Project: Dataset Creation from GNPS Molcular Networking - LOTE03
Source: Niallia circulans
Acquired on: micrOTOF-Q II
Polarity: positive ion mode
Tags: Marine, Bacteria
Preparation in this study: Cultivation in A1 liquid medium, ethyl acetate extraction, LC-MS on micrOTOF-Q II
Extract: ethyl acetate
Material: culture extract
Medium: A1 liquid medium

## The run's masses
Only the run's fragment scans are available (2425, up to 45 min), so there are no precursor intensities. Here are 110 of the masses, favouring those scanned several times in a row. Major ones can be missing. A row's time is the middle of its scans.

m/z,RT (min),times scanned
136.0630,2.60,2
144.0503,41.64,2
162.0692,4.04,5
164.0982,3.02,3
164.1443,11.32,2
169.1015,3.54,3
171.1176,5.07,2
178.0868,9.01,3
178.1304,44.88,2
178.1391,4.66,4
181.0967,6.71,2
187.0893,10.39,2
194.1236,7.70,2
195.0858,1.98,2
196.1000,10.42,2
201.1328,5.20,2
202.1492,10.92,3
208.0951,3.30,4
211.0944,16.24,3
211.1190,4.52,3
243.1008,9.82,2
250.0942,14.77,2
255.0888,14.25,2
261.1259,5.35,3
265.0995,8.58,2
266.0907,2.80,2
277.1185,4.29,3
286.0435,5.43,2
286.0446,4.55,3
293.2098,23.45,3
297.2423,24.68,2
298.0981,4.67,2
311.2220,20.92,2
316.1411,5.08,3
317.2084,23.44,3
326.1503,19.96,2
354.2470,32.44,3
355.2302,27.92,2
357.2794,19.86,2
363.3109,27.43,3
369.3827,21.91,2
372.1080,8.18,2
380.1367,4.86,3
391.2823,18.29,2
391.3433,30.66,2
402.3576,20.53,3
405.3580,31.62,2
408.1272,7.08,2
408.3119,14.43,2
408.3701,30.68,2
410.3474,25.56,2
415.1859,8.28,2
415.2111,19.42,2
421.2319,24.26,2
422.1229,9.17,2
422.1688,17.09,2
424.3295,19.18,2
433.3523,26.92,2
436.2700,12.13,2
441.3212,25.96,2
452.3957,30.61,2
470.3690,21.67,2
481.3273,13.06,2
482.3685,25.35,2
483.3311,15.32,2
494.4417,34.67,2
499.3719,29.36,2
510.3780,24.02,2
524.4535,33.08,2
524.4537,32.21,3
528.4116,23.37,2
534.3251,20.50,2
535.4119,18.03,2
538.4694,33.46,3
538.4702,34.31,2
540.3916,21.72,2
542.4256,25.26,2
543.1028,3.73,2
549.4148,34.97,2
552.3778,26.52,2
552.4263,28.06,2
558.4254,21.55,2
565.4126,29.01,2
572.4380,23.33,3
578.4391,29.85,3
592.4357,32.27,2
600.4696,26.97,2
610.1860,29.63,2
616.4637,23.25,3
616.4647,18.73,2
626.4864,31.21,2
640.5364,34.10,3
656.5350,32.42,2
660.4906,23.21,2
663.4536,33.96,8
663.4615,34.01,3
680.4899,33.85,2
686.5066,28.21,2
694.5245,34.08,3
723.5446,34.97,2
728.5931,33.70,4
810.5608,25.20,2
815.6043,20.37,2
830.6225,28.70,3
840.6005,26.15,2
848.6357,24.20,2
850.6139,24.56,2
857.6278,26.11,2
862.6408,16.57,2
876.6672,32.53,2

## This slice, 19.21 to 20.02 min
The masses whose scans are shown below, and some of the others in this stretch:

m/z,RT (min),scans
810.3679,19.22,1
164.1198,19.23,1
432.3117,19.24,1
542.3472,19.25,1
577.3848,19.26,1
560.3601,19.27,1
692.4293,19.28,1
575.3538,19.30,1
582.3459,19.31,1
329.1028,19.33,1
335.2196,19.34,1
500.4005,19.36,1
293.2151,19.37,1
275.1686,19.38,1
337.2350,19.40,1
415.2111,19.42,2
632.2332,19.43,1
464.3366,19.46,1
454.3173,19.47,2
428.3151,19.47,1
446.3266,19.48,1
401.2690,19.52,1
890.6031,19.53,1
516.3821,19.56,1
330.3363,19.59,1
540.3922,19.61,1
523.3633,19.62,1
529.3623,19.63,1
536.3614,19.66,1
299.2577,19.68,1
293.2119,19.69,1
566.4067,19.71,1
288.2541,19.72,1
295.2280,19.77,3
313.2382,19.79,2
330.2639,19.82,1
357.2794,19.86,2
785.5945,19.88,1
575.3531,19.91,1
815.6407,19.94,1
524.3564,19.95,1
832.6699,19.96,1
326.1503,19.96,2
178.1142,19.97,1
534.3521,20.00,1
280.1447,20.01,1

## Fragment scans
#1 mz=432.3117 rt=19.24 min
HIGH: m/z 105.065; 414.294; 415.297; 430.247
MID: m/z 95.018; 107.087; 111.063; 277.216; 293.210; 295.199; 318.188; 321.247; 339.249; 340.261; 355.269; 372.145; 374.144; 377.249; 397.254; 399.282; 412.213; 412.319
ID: Best ion formula, uncertain: C26H42NO4+. Much of the strong signal is not assigned to this ion.

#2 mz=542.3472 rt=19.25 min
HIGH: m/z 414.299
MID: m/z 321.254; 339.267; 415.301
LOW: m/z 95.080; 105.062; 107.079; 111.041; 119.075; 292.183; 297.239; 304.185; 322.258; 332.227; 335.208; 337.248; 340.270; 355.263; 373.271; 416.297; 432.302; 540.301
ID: Best ion formula, uncertain: C32H48NO6+. Estimated probability 0.58.
Assigned peaks: 339.267 C24H35O+ | 355.263 C24H35O2+ | 414.299 C26H40NO3+

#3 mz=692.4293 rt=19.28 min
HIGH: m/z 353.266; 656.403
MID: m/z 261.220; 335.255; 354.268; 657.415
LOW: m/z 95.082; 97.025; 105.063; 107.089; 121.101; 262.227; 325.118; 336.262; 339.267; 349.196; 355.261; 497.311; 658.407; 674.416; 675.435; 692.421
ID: Candidate ion formulas, none certain: C40H58N3O7+ 0.10. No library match.

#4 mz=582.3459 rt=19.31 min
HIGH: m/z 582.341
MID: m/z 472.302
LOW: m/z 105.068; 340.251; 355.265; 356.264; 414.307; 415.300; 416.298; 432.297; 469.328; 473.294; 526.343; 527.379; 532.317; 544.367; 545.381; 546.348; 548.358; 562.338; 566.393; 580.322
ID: Neutral losses: HF to 562.338, H2S to 548.358. No formula scored well. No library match.

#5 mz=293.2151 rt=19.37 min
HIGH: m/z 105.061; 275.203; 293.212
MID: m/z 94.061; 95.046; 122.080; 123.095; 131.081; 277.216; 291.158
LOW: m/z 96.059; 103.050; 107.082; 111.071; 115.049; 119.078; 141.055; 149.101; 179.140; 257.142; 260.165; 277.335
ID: Neutral losses: H2O to 275.203. By mass alone: 122.080 C4H12NO3+. No formula scored well. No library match.

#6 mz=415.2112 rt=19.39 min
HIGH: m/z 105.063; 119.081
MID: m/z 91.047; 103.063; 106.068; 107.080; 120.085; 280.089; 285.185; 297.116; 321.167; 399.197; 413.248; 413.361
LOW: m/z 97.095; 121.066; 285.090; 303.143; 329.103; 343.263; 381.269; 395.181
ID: Best ion formula, uncertain: C24H31O6+. This scan alone may not settle the call. Much of the strong signal is not assigned to this ion.

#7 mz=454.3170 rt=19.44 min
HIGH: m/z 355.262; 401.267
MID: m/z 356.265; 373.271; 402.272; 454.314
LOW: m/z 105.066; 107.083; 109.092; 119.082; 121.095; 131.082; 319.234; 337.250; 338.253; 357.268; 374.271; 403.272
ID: Likely formula C25H40O6 ([M+NH4]+, ion C25H44NO6+). Estimated probability 0.98. Likely class: Steroids and steroid derivatives.
Possible structures for C25H40O6 [M+NH4]+ (probability): 8% CC(CCC(=O)O)C1CCC2C3C(O)CC4CC(OC=O)CCC4(C)C3CC(O)C12C (in silico) | 6% CC(CC(C(=O)O)C(=O)O)C1CCC2C3CCC4CC(O)CCC4(C)C3CC(O)C12C | 86% something else
Assigned peaks: 355.262 C24H35O2+ | 373.271 C24H37O3+ | 401.267 C25H37O4+ loss of 2 H2O + NH3 | 454.314 C25H44NO6+ (precursor)

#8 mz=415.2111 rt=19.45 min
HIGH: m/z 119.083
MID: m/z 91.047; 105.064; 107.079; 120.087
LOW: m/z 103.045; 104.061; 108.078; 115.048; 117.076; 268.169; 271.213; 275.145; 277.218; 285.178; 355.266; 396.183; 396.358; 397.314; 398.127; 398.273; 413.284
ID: The ion is C22H32NaO6+. Estimated probability 0.92.
Assigned peaks: 275.145 C20H19O+ | 277.218 C18H29O2+

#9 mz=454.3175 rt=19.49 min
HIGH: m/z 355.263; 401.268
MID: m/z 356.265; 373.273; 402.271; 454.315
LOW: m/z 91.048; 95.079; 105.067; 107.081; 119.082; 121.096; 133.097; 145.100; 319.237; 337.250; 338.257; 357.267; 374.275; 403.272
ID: Likely formula C25H40O6 ([M+NH4]+, ion C25H44NO6+). Estimated probability 0.98. Likely class: Steroids and steroid derivatives.
Possible structures for C25H40O6 [M+NH4]+ (probability): 8% CC(CCC(=O)O)C1CCC2C3C(O)CC4CC(OC=O)CCC4(C)C3CC(O)C12C (in silico) | 6% CC(CC(C(=O)O)C(=O)O)C1CCC2C3CCC4CC(O)CCC4(C)C3CC(O)C12C | 86% something else
Assigned peaks: 355.263 C24H35O2+ | 373.273 C24H37O3+ | 401.268 C25H37O4+ loss of 2 H2O + NH3 | 454.315 C25H44NO6+ (precursor)

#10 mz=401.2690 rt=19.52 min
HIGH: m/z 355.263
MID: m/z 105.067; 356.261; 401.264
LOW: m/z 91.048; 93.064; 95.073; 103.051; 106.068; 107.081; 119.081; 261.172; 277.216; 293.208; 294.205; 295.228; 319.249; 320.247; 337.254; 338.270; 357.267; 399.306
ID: Appears at about the same time as scan 7, and together they fit one molecule, C25H40O6, as [M+NH4]+ there and [M+H-2H2O]+ here. From this scan alone: Neutral losses: CH2O2 to 355.263. By mass alone: 107.081 C3H11N2O2+. No formula scored well. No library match.

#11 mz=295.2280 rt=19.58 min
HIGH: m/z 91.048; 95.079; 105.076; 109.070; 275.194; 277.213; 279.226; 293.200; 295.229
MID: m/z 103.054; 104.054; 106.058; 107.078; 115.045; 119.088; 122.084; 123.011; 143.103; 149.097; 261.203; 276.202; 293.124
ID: Best ion formula, uncertain: C18H31O3+. This scan alone may not settle the call. Much of the strong signal is not assigned to this ion.

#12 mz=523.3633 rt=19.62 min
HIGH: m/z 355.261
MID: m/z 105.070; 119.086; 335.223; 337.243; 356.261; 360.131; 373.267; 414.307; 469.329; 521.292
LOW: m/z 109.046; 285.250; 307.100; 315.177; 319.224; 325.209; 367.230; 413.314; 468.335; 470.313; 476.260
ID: Neutral losses: 3 H2O to 469.329. By mass alone: 119.086 C9H11+, 105.070 C8H9+. No formula scored well. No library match.

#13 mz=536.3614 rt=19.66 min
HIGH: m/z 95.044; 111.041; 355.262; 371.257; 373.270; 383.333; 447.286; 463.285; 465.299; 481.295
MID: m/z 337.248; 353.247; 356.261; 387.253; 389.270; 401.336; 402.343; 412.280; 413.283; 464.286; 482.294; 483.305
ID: Best ion formula, uncertain: C30H50NO7+.

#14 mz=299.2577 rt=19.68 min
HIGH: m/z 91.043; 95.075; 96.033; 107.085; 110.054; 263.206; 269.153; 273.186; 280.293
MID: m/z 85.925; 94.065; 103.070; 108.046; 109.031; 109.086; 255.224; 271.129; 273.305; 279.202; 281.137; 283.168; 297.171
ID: By mass alone: 94.065 C6H8N+. No formula scored well. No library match.

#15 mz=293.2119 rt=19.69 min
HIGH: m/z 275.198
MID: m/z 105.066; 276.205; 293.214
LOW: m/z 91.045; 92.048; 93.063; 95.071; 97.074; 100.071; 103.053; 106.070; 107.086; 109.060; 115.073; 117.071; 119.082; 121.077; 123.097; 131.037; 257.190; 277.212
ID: Likely formula C18H28O3 ([M+H]+, ion C18H29O3+).

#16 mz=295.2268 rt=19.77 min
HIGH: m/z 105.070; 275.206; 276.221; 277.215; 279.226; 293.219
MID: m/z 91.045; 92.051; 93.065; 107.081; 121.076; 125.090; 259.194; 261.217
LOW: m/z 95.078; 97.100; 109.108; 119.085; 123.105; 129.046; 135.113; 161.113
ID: Best ion formula, uncertain: C18H31O3+. Much of the strong signal is not assigned to this ion.

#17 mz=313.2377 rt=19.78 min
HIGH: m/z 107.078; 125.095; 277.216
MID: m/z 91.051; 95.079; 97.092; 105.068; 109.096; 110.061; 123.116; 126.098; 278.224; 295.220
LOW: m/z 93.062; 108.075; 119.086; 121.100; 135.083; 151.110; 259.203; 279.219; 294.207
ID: Likely formula C18H32O4 ([M+H]+, ion C18H33O4+).

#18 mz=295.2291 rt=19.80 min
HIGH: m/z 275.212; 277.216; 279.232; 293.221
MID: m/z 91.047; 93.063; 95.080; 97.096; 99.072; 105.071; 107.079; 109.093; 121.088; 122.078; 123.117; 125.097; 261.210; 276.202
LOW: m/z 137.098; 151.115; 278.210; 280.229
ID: Best ion formula, uncertain: C18H31O3+. This scan alone may not settle the call. Much of the strong signal is not assigned to this ion.

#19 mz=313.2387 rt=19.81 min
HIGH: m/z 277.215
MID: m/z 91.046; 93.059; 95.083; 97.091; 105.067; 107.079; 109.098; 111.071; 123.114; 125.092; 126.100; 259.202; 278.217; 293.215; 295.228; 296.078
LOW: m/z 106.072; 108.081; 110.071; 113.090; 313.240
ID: Best ion formula, uncertain: C18H33O4+. Much of the strong signal is not assigned to this ion.

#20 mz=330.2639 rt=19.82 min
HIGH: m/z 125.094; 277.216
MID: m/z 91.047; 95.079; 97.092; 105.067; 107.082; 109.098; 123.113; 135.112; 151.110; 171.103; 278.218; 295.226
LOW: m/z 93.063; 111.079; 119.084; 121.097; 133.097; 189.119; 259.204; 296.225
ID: Appears at about the same time as scan 17, and together they fit one molecule, C18H32O4, as [M+H]+ there and [M+NH4]+ here. The ion is then C18H36NO4+.

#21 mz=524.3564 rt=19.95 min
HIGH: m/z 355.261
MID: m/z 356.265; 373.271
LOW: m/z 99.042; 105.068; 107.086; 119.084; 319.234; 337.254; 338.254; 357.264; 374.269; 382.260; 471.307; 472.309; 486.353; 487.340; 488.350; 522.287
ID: Best ion formula, uncertain: C29H50NO7+. Much of the strong signal is not assigned to this ion.

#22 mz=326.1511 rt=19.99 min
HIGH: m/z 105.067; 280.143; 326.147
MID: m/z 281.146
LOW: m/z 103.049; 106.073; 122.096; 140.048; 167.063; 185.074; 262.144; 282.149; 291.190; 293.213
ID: Best ion formula, uncertain: C18H20N3O3+. Estimated probability 0.54.
Assigned peaks: 105.067 C3H9N2O2+ | 122.096 C8H12N+ | 280.143 C17H18N3O+ loss of CH2O2 | 326.147 C18H20N3O3+ (precursor)

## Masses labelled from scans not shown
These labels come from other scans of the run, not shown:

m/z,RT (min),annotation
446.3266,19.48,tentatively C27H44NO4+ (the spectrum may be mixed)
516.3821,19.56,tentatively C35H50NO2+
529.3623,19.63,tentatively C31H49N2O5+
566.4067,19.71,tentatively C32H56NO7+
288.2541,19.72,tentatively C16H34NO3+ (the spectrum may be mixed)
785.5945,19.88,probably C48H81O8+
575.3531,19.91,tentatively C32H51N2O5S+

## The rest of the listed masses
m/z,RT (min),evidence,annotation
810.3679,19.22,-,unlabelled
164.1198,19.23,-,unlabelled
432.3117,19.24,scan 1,tentatively C26H42NO4+ (the spectrum may be mixed)
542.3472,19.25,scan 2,tentatively C32H48NO6+
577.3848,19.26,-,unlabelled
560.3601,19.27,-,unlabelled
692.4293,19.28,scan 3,unlabelled
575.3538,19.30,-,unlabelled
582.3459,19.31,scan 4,unlabelled
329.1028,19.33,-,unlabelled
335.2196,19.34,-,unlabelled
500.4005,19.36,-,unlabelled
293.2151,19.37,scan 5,unlabelled
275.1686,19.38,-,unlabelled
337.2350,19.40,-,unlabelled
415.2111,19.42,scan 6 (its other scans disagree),tentatively C24H31O6+ (the spectrum may be mixed)
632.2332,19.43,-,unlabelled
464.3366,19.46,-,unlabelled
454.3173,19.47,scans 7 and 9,probably C25H40O6 [M+NH4]+
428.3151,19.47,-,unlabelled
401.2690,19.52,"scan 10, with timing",probably [M+H-2H2O]+ of the molecule that gives 454.3173 (C25H40O6)
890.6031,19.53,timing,probably [2M+NH4]+ of the molecule that gives 454.3173 (C25H40O6)
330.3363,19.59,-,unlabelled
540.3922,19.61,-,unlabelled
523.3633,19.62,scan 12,unlabelled
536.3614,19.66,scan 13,tentatively C30H50NO7+
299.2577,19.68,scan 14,unlabelled
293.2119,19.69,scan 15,probably C18H28O3 [M+H]+
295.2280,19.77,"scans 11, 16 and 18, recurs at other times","tentatively C18H31O3+ (the spectrum may be mixed) (perhaps background, or a peak's tail)"
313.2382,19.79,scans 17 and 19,probably C18H32O4 [M+H]+
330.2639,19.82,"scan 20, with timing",probably [M+NH4]+ of the molecule that gives 313.2382 (C18H32O4)
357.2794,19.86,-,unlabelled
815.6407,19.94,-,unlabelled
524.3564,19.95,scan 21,tentatively C29H50NO7+ (the spectrum may be mixed)
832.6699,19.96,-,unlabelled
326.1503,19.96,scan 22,tentatively C18H20N3O3+
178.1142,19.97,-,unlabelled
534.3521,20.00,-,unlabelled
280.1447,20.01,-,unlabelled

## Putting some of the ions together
- At 19.47 min, 3 masses probably come from one molecule, C25H40O6: 454.3173 [M+NH4]+, 401.2690 [M+H-2H2O]+ and 890.6031 [2M+NH4]+.
- At 19.79 min, 2 masses probably come from one molecule, C18H32O4: 313.2382 [M+H]+ and 330.2639 [M+NH4]+.